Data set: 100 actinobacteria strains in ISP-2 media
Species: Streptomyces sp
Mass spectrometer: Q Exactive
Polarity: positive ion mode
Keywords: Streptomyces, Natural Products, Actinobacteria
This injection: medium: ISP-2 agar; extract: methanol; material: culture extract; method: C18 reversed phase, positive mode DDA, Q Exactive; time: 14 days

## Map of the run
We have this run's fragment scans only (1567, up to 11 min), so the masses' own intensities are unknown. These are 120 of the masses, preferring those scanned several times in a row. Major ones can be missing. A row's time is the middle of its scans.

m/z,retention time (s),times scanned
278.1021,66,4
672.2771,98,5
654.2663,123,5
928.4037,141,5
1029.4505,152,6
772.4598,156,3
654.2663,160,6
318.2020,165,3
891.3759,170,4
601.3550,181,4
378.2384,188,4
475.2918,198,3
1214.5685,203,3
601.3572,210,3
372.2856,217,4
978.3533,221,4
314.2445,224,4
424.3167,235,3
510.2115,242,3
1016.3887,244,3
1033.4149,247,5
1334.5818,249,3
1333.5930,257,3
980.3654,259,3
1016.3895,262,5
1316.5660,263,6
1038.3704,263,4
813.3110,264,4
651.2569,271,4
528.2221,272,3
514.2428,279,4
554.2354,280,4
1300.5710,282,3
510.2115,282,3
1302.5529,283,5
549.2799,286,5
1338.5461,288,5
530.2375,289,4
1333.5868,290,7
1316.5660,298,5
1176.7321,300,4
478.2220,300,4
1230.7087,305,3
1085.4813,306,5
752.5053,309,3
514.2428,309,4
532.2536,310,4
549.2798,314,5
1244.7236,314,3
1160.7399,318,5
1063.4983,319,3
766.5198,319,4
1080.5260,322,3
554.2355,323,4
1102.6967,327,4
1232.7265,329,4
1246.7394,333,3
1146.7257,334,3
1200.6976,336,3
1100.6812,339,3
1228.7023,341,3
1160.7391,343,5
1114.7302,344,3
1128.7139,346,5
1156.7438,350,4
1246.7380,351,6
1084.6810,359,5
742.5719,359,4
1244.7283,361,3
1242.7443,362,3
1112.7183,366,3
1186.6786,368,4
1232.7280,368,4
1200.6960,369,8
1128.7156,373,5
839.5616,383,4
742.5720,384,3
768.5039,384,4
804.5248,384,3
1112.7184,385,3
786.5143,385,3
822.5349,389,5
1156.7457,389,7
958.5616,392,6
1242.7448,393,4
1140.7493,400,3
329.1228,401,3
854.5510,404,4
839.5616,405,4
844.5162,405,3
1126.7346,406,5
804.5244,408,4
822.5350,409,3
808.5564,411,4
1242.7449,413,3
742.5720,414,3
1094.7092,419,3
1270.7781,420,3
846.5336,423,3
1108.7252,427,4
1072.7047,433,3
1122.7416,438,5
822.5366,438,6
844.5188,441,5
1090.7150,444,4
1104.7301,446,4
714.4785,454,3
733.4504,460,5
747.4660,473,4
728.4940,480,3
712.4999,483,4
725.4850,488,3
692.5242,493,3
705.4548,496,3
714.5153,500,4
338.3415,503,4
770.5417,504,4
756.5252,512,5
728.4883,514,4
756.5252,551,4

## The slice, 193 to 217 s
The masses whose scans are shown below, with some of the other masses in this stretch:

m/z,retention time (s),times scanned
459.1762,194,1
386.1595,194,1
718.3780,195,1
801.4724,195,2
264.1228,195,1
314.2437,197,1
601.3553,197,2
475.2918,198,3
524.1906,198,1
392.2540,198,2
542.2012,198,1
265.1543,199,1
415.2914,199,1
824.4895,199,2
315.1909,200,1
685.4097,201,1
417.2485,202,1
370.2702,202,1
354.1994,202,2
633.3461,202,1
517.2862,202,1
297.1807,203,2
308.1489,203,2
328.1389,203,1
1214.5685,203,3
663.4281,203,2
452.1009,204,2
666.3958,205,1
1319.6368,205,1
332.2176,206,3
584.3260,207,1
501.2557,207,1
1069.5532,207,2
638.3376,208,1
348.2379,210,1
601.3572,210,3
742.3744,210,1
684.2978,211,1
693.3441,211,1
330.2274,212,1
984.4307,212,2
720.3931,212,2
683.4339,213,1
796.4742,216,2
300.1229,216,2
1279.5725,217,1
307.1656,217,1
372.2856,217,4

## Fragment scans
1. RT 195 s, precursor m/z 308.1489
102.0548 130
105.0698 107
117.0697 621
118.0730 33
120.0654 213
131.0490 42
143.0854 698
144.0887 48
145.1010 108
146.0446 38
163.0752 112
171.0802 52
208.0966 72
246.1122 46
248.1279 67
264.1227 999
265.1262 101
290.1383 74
Ion C16H22NO5+, likely [M+H]+ of C16H21NO5; structure open. Likely class: Carboxylic acids and derivatives.
Fragment ions:
  290.1383 C16H20NO4+ (loss of H2O)
  264.1227 C14H18NO4+ (loss of C2H4O)
  248.1279 C14H18NO3+ (loss of C2H4O2)
  246.1122 C14H16NO3+ (loss of C2H6O2)
  208.0966 C11H14NO3+
  171.0802 C12H11O+
  163.0752 C10H11O2+
  145.1010 C11H13+
  143.0854 C11H11+
  131.0490 C9H7O+
  120.0654 C4H10NO3+
  117.0697 C9H9+
  105.0698 C8H9+
  102.0548 C4H8NO2+

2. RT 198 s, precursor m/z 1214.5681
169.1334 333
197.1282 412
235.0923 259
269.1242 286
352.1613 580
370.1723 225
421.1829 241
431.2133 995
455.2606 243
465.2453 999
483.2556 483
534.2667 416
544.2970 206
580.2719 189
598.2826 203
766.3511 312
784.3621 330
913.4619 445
Low-mass fragments fit 169.1334 C9H17N2O+. No formula scored well. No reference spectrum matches.

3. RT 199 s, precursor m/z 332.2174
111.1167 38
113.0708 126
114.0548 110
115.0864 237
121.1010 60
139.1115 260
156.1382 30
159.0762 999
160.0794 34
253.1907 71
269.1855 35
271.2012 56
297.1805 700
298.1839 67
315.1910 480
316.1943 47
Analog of 3-hydroxydecenoyl citrulline (CCCCCCCC(O)CC(=O)NC(CCCNC(N)=O)C(=O)O); mass difference -14.0157, -CH2. (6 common, 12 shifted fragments) Likely C15H29N3O5, observed as [M+H]+. Probably one CH2 fewer (demethylated form or lower homolog); the site is not known. The link is tentative.
Fragment ions:
  315.1910 C15H27N2O5+ (loss of NH3)
  297.1805 C15H25N2O4+ (loss of H2O + NH3)
  271.2012 C14H27N2O3+ (loss of CH3NO2)
  269.1855 C14H25N2O3+ (loss of CH5NO2)
  253.1907 C14H25N2O2+ (loss of CH5NO3)
  159.0762 C6H11N2O3+
  156.1382 C9H18NO+
  139.1115 C9H15O+
  121.1010 C9H13+
  115.0864 C5H11N2O+
  114.0548 C5H8NO2+
  113.0708 C5H9N2O+
  111.1167 C8H15+

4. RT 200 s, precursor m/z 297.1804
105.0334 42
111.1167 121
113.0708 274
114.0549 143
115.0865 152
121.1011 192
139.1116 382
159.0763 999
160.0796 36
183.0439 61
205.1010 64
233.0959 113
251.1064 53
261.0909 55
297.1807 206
Composition C15H25N2O4+; not identified further. Likely class: Carboxylic acids and derivatives.
Fragment ions:
  297.1807 C15H25N2O4+ (precursor)
  159.0763 C6H11N2O3+
  139.1116 C9H15O+
  121.1011 C9H13+
  115.0865 C5H11N2O+
  114.0549 C5H8NO2+
  113.0708 C5H9N2O+
  111.1167 C8H15+
  105.0334 C7H5O+

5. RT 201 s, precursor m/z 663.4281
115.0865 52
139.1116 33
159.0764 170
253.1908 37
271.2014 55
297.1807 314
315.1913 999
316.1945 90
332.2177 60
Composition C30H59N6O10+; not identified further. Likely class: Carboxylic acids and derivatives.
Fragment ions:
  332.2177 C15H30N3O5+
  315.1913 C15H27N2O5+
  297.1807 C15H25N2O4+
  271.2014 C14H27N2O3+
  159.0764 C6H11N2O3+
  115.0865 C5H11N2O+
Structure candidates for C15H29N3O5 [2M+H]+, most likely first:
  3-hydroxynonanoyl citrulline, CCCCCCC(O)CC(=O)NC(CCCNC(N)=O)C(=O)O (in silico): 10%
  none of these: 90%

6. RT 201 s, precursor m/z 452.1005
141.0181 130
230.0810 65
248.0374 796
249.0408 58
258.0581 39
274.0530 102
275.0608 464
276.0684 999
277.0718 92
Neutral losses: C6H8O6 to 276.0684. Low-mass fragments fit 141.0181 C6H5O4+. No formula scored well. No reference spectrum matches.

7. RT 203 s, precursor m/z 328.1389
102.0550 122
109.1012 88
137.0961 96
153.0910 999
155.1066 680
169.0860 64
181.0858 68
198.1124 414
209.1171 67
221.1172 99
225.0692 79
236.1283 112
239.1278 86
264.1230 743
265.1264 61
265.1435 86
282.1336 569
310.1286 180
Ion C15H22NO7+, likely [M+H]+ of C15H21NO7; structure open. Likely class: Carboxylic acids and derivatives.
Fragment ions:
  310.1286 C15H20NO6+ (loss of H2O)
  282.1336 C14H20NO5+ (loss of CH2O2)
  264.1230 C14H18NO4+ (loss of CH2O2 + H2O)
  239.1278 C13H19O4+ (loss of C2H3NO3)
  236.1283 C13H18NO3+ (loss of C2H4O4)
  221.1172 C13H17O3+
  209.1171 C12H17O3+
  198.1124 C10H16NO3+
  181.0858 C10H13O3+
  169.0860 C9H13O3+
  155.1066 C9H15O2+
  153.0910 C9H13O2+
  137.0961 C9H13O+
  109.1012 C8H13+
  102.0550 C4H8NO2+
Structure candidates for C15H21NO7 [M+H]+, most likely first:
  CC12CCC(C(=O)NC(CCC(=O)O)C(=O)O)(OC1=O)C2(C)C (in silico): 12%
  none of these: 88%

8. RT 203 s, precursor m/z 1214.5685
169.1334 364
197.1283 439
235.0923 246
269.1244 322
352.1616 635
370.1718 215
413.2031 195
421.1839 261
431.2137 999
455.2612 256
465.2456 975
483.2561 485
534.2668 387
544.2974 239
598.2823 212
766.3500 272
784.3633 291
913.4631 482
Low-mass fragments fit 169.1334 C9H17N2O+. No formula scored well. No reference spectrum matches.

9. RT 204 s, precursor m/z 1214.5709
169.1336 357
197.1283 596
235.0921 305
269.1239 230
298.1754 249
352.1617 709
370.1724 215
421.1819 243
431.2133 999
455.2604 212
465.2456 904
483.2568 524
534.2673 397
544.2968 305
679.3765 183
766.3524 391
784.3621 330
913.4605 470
Low-mass fragments fit 169.1336 C9H17N2O+. No formula scored well. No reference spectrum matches.

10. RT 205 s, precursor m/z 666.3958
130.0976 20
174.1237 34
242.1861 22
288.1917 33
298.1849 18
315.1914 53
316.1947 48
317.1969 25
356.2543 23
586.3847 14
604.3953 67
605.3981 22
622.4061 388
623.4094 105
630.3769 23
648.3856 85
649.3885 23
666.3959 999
Neutral losses: H2O to 648.3856, CO2 to 622.4061. Low-mass fragments fit 174.1237 C7H16N3O2+, 130.0976 C5H12N3O+. No formula scored well. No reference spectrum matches.

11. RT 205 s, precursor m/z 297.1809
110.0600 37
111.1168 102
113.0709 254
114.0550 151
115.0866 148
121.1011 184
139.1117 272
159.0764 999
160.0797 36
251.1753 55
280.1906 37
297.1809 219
Composition C15H25N2O4+; not identified further. Likely class: Carboxylic acids and derivatives.
Fragment ions:
  297.1809 C15H25N2O4+ (precursor)
  251.1753 C14H23N2O2+ (loss of CH2O2)
  159.0764 C6H11N2O3+
  139.1117 C9H15O+
  121.1011 C9H13+
  115.0866 C5H11N2O+
  114.0550 C5H8NO2+
  113.0709 C5H9N2O+
  111.1168 C8H15+

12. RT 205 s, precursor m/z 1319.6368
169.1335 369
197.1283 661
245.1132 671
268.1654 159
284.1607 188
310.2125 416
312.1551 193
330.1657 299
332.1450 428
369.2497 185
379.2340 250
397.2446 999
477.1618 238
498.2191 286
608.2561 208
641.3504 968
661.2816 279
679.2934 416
Low-mass fragments fit 169.1335 C9H17N2O+. No formula scored well. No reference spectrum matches.

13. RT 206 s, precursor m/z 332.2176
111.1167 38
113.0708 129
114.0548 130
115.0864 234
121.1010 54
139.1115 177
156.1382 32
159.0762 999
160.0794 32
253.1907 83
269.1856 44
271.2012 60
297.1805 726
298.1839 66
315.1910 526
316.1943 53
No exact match. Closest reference: 3-hydroxydecenoyl citrulline, CCCCCCCC(O)CC(=O)NC(CCCNC(N)=O)C(=O)O ([M+H]+ 346.2336), shifted by -14.0157 (-CH2). 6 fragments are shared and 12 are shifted. Likely C15H29N3O5, observed as [M+H]+. Suggests one CH2 fewer (demethylated form or lower homolog). The formula is firmer than the structure.
Fragment ions:
  315.1910 C15H27N2O5+ (loss of NH3)
  297.1805 C15H25N2O4+ (loss of H2O + NH3)
  271.2012 C14H27N2O3+ (loss of CH3NO2)
  269.1856 C14H25N2O3+ (loss of CH5NO2)
  253.1907 C14H25N2O2+ (loss of CH5NO3)
  159.0762 C6H11N2O3+
  156.1382 C9H18NO+
  139.1115 C9H15O+
  121.1010 C9H13+
  115.0864 C5H11N2O+
  114.0548 C5H8NO2+
  113.0708 C5H9N2O+
  111.1167 C8H15+

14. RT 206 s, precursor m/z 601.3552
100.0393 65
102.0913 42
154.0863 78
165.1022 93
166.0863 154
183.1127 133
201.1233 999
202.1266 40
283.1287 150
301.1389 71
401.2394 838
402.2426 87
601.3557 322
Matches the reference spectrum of deferrioxamine E. Formula C27H48N6O9, ion [M+H]+, structure O=C1CCC(=O)N(O)CCCCCNC(=O)CCC(=O)N(O)CCCCCNC(=O)CCC(=O)N(O)CCCCCN1. Compound class: Phenylpropanoids and polyketides / Macrolactams.
Fragment ions:
  601.3557 C27H49N6O9+ (precursor)
  401.2394 C18H33N4O6+
  301.1389 C13H21N2O6+
  283.1287 C13H19N2O5+
  201.1233 C9H17N2O3+
  183.1127 C9H15N2O2+
  166.0863 C9H12NO2+
  165.1022 C9H13N2O+
  154.0863 C8H12NO2+
  102.0913 C5H12NO+
  100.0393 C4H6NO2+

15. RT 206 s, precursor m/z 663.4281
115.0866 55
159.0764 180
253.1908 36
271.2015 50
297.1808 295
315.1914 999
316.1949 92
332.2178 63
Composition C30H59N6O10+; not identified further. Likely class: Carboxylic acids and derivatives.
Fragment ions:
  332.2178 C15H30N3O5+
  315.1914 C15H27N2O5+
  297.1808 C15H25N2O4+
  271.2015 C14H27N2O3+
  159.0764 C6H11N2O3+
  115.0866 C5H11N2O+
Structure candidates for C15H29N3O5 [2M+H]+, most likely first:
  3-hydroxynonanoyl citrulline, CCCCCCC(O)CC(=O)NC(CCCNC(N)=O)C(=O)O (in silico): 10%
  none of these: 90%

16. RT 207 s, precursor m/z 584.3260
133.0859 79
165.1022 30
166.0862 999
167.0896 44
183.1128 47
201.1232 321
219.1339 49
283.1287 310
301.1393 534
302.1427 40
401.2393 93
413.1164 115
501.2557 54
Composition C27H46N5O9+; not identified further.
Fragment ions:
  501.2557 C22H37N4O9+ (loss of C5H9N)
  401.2393 C18H33N4O6+
  301.1393 C13H21N2O6+
  283.1287 C13H19N2O5+
  219.1339 C9H19N2O4+
  201.1232 C9H17N2O3+
  183.1128 C9H15N2O2+
  166.0862 C9H12NO2+
  133.0859 C6H13O3+

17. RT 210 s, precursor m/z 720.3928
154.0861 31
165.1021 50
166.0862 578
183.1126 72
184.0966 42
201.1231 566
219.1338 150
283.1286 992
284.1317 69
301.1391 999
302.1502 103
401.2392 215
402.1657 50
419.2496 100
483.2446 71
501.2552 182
Low-mass fragments fit 166.0862 C9H12NO2+, 165.1021 C9H13N2O+. No formula scored well. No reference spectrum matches.

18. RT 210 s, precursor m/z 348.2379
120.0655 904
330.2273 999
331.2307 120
Ion C17H34NO6+, likely [M+H]+ of C17H33NO6; structure open. Likely class: Carboxylic acids and derivatives.
Fragment ions:
  330.2273 C17H32NO5+ (loss of H2O)
  120.0655 C4H10NO3+

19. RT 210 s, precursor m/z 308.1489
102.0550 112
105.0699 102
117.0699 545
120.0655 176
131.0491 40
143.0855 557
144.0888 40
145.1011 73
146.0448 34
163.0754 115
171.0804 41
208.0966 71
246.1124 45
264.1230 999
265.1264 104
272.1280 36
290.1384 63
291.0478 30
Ion C16H22NO5+, likely [M+H]+ of C16H21NO5; structure open. Likely class: Carboxylic acids and derivatives.
Fragment ions:
  290.1384 C16H20NO4+ (loss of H2O)
  264.1230 C14H18NO4+ (loss of C2H4O)
  246.1124 C14H16NO3+ (loss of C2H6O2)
  208.0966 C11H14NO3+
  171.0804 C12H11O+
  163.0754 C10H11O2+
  145.1011 C11H13+
  143.0855 C11H11+
  131.0491 C9H7O+
  120.0655 C4H10NO3+
  117.0699 C9H9+
  105.0699 C8H9+
  102.0550 C4H8NO2+

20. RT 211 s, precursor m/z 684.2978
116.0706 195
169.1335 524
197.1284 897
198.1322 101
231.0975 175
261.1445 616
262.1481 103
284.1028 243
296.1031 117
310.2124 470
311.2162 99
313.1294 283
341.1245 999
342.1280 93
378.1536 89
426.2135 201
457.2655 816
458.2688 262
Ion C32H42N7O10+, likely [M+H]+ of C32H41N7O10; structure open. Likely class: Polypeptides. A better scan would help confirm this.
Fragment ions:
  426.2135 C22H28N5O4+
  378.1536 C19H24NO7+
  341.1245 C17H17N4O4+
  313.1294 C16H17N4O3+
  310.2124 C16H28N3O3+
  296.1031 C16H14N3O3+
  284.1028 C15H14N3O3+
  261.1445 C11H21N2O5+
  231.0975 C9H15N2O5+
  197.1284 C10H17N2O2+
  169.1335 C9H17N2O+
  116.0706 C5H10NO2+

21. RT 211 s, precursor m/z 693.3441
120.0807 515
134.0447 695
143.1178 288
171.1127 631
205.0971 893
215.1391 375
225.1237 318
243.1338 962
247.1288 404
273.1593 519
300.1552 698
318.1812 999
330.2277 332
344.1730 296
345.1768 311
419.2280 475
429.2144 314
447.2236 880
Low-mass fragments fit 171.1127 C8H15N2O2+, 143.1178 C7H15N2O+, 120.0807 C8H10N+. No formula scored well. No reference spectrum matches.

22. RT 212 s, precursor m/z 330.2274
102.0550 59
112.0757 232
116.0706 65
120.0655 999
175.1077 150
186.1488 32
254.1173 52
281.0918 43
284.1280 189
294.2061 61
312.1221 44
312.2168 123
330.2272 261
Ion C17H32NO5+, likely [M+H]+ of C17H31NO5; structure open.
Fragment ions:
  330.2272 C17H32NO5+ (precursor)
  312.2168 C17H30NO4+ (loss of H2O)
  294.2061 C17H28NO3+ (loss of 2 H2O)
  120.0655 C4H10NO3+
  116.0706 C5H10NO2+
  112.0757 C6H10NO+
  102.0550 C4H8NO2+

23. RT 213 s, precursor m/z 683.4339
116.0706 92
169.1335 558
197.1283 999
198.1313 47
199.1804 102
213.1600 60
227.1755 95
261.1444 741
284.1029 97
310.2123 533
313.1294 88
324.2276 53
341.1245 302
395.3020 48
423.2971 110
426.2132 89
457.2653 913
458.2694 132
Ion C33H59N6O9+, likely [M+H]+ of C33H58N6O9; structure open. A better scan would help confirm this.
Fragment ions:
  457.2653 C21H37N4O7+
  426.2132 C21H32NO8+
  423.2971 C22H39N4O4+
  395.3020 C21H39N4O3+
  341.1245 C17H17N4O4+
  324.2276 C17H30N3O3+
  313.1294 C16H17N4O3+
  310.2123 C16H28N3O3+
  284.1029 C15H14N3O3+
  261.1444 C11H21N2O5+
  227.1755 C12H23N2O2+
  213.1600 C11H21N2O2+
  199.1804 C11H23N2O+
  197.1283 C10H17N2O2+
  169.1335 C9H17N2O+
  116.0706 C5H10NO2+

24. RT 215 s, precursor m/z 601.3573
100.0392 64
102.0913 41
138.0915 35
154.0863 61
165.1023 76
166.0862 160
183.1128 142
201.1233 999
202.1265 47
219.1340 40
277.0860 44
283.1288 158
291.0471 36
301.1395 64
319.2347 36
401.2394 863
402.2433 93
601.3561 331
[M+H]+, C27H48N6O9, C1CC(=O)NCCCCCN(O)C(=O)CCC(=O)NCCCCCN(O)C(=O)CCC(=O)NCCCCCN(O)C1=O, deferrioxamine E [level 2].
Fragment ions:
  601.3561 C27H49N6O9+ (precursor)
  401.2394 C18H33N4O6+
  301.1395 C13H21N2O6+
  283.1288 C13H19N2O5+
  219.1340 C9H19N2O4+
  201.1233 C9H17N2O3+
  183.1128 C9H15N2O2+
  166.0862 C9H12NO2+
  165.1023 C9H13N2O+
  154.0863 C8H12NO2+
  138.0915 C8H12NO+
  102.0913 C5H12NO+
  100.0392 C4H6NO2+

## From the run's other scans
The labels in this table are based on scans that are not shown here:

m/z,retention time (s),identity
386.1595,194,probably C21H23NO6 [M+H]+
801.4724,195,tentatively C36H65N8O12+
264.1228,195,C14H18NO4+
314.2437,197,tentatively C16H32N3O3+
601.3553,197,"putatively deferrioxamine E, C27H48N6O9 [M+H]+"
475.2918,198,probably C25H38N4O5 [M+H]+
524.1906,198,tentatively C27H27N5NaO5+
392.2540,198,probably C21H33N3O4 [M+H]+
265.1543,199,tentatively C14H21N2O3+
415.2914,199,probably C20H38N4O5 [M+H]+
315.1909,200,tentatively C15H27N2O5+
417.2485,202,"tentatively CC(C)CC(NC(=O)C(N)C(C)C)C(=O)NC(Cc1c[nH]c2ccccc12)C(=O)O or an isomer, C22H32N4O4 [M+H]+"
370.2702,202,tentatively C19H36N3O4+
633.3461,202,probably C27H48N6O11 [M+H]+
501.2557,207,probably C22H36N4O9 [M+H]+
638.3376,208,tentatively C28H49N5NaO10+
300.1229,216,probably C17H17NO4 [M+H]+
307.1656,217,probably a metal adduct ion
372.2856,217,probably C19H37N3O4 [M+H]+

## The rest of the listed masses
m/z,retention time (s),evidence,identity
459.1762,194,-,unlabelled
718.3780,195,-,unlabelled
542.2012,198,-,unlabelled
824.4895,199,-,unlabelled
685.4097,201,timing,probably [2M+Na]+ of the molecule that gives 332.2176 (C15H29N3O5)
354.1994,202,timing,probably [M+Na]+ of the molecule that gives 332.2176 (C15H29N3O5)
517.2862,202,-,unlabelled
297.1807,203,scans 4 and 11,C15H25N2O4+
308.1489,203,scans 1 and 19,probably C16H21NO5 [M+H]+
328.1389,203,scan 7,probably C15H21NO7 [M+H]+
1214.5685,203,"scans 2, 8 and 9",unlabelled
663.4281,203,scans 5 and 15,C30H59N6O10+
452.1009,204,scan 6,unlabelled
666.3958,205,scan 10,unlabelled
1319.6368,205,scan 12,unlabelled
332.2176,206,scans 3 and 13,probably C15H29N3O5 [M+H]+
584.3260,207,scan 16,C27H46N5O9+
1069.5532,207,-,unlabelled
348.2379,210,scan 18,probably C17H33NO6 [M+H]+
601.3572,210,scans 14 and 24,"putatively deferrioxamine E, C27H48N6O9 [M+H]+"
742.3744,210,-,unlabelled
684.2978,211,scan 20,probably C32H41N7O10 [M+H]+
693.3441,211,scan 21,unlabelled
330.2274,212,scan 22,probably C17H31NO5 [M+H]+
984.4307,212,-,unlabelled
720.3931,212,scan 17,unlabelled
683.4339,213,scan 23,probably C33H58N6O9 [M+H]+
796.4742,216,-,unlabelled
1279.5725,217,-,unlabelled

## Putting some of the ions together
- At 206 s, 3 masses probably come from one molecule, C15H29N3O5: 332.2176 [M+H]+, 354.1994 [M+Na]+ and 685.4097 [2M+Na]+.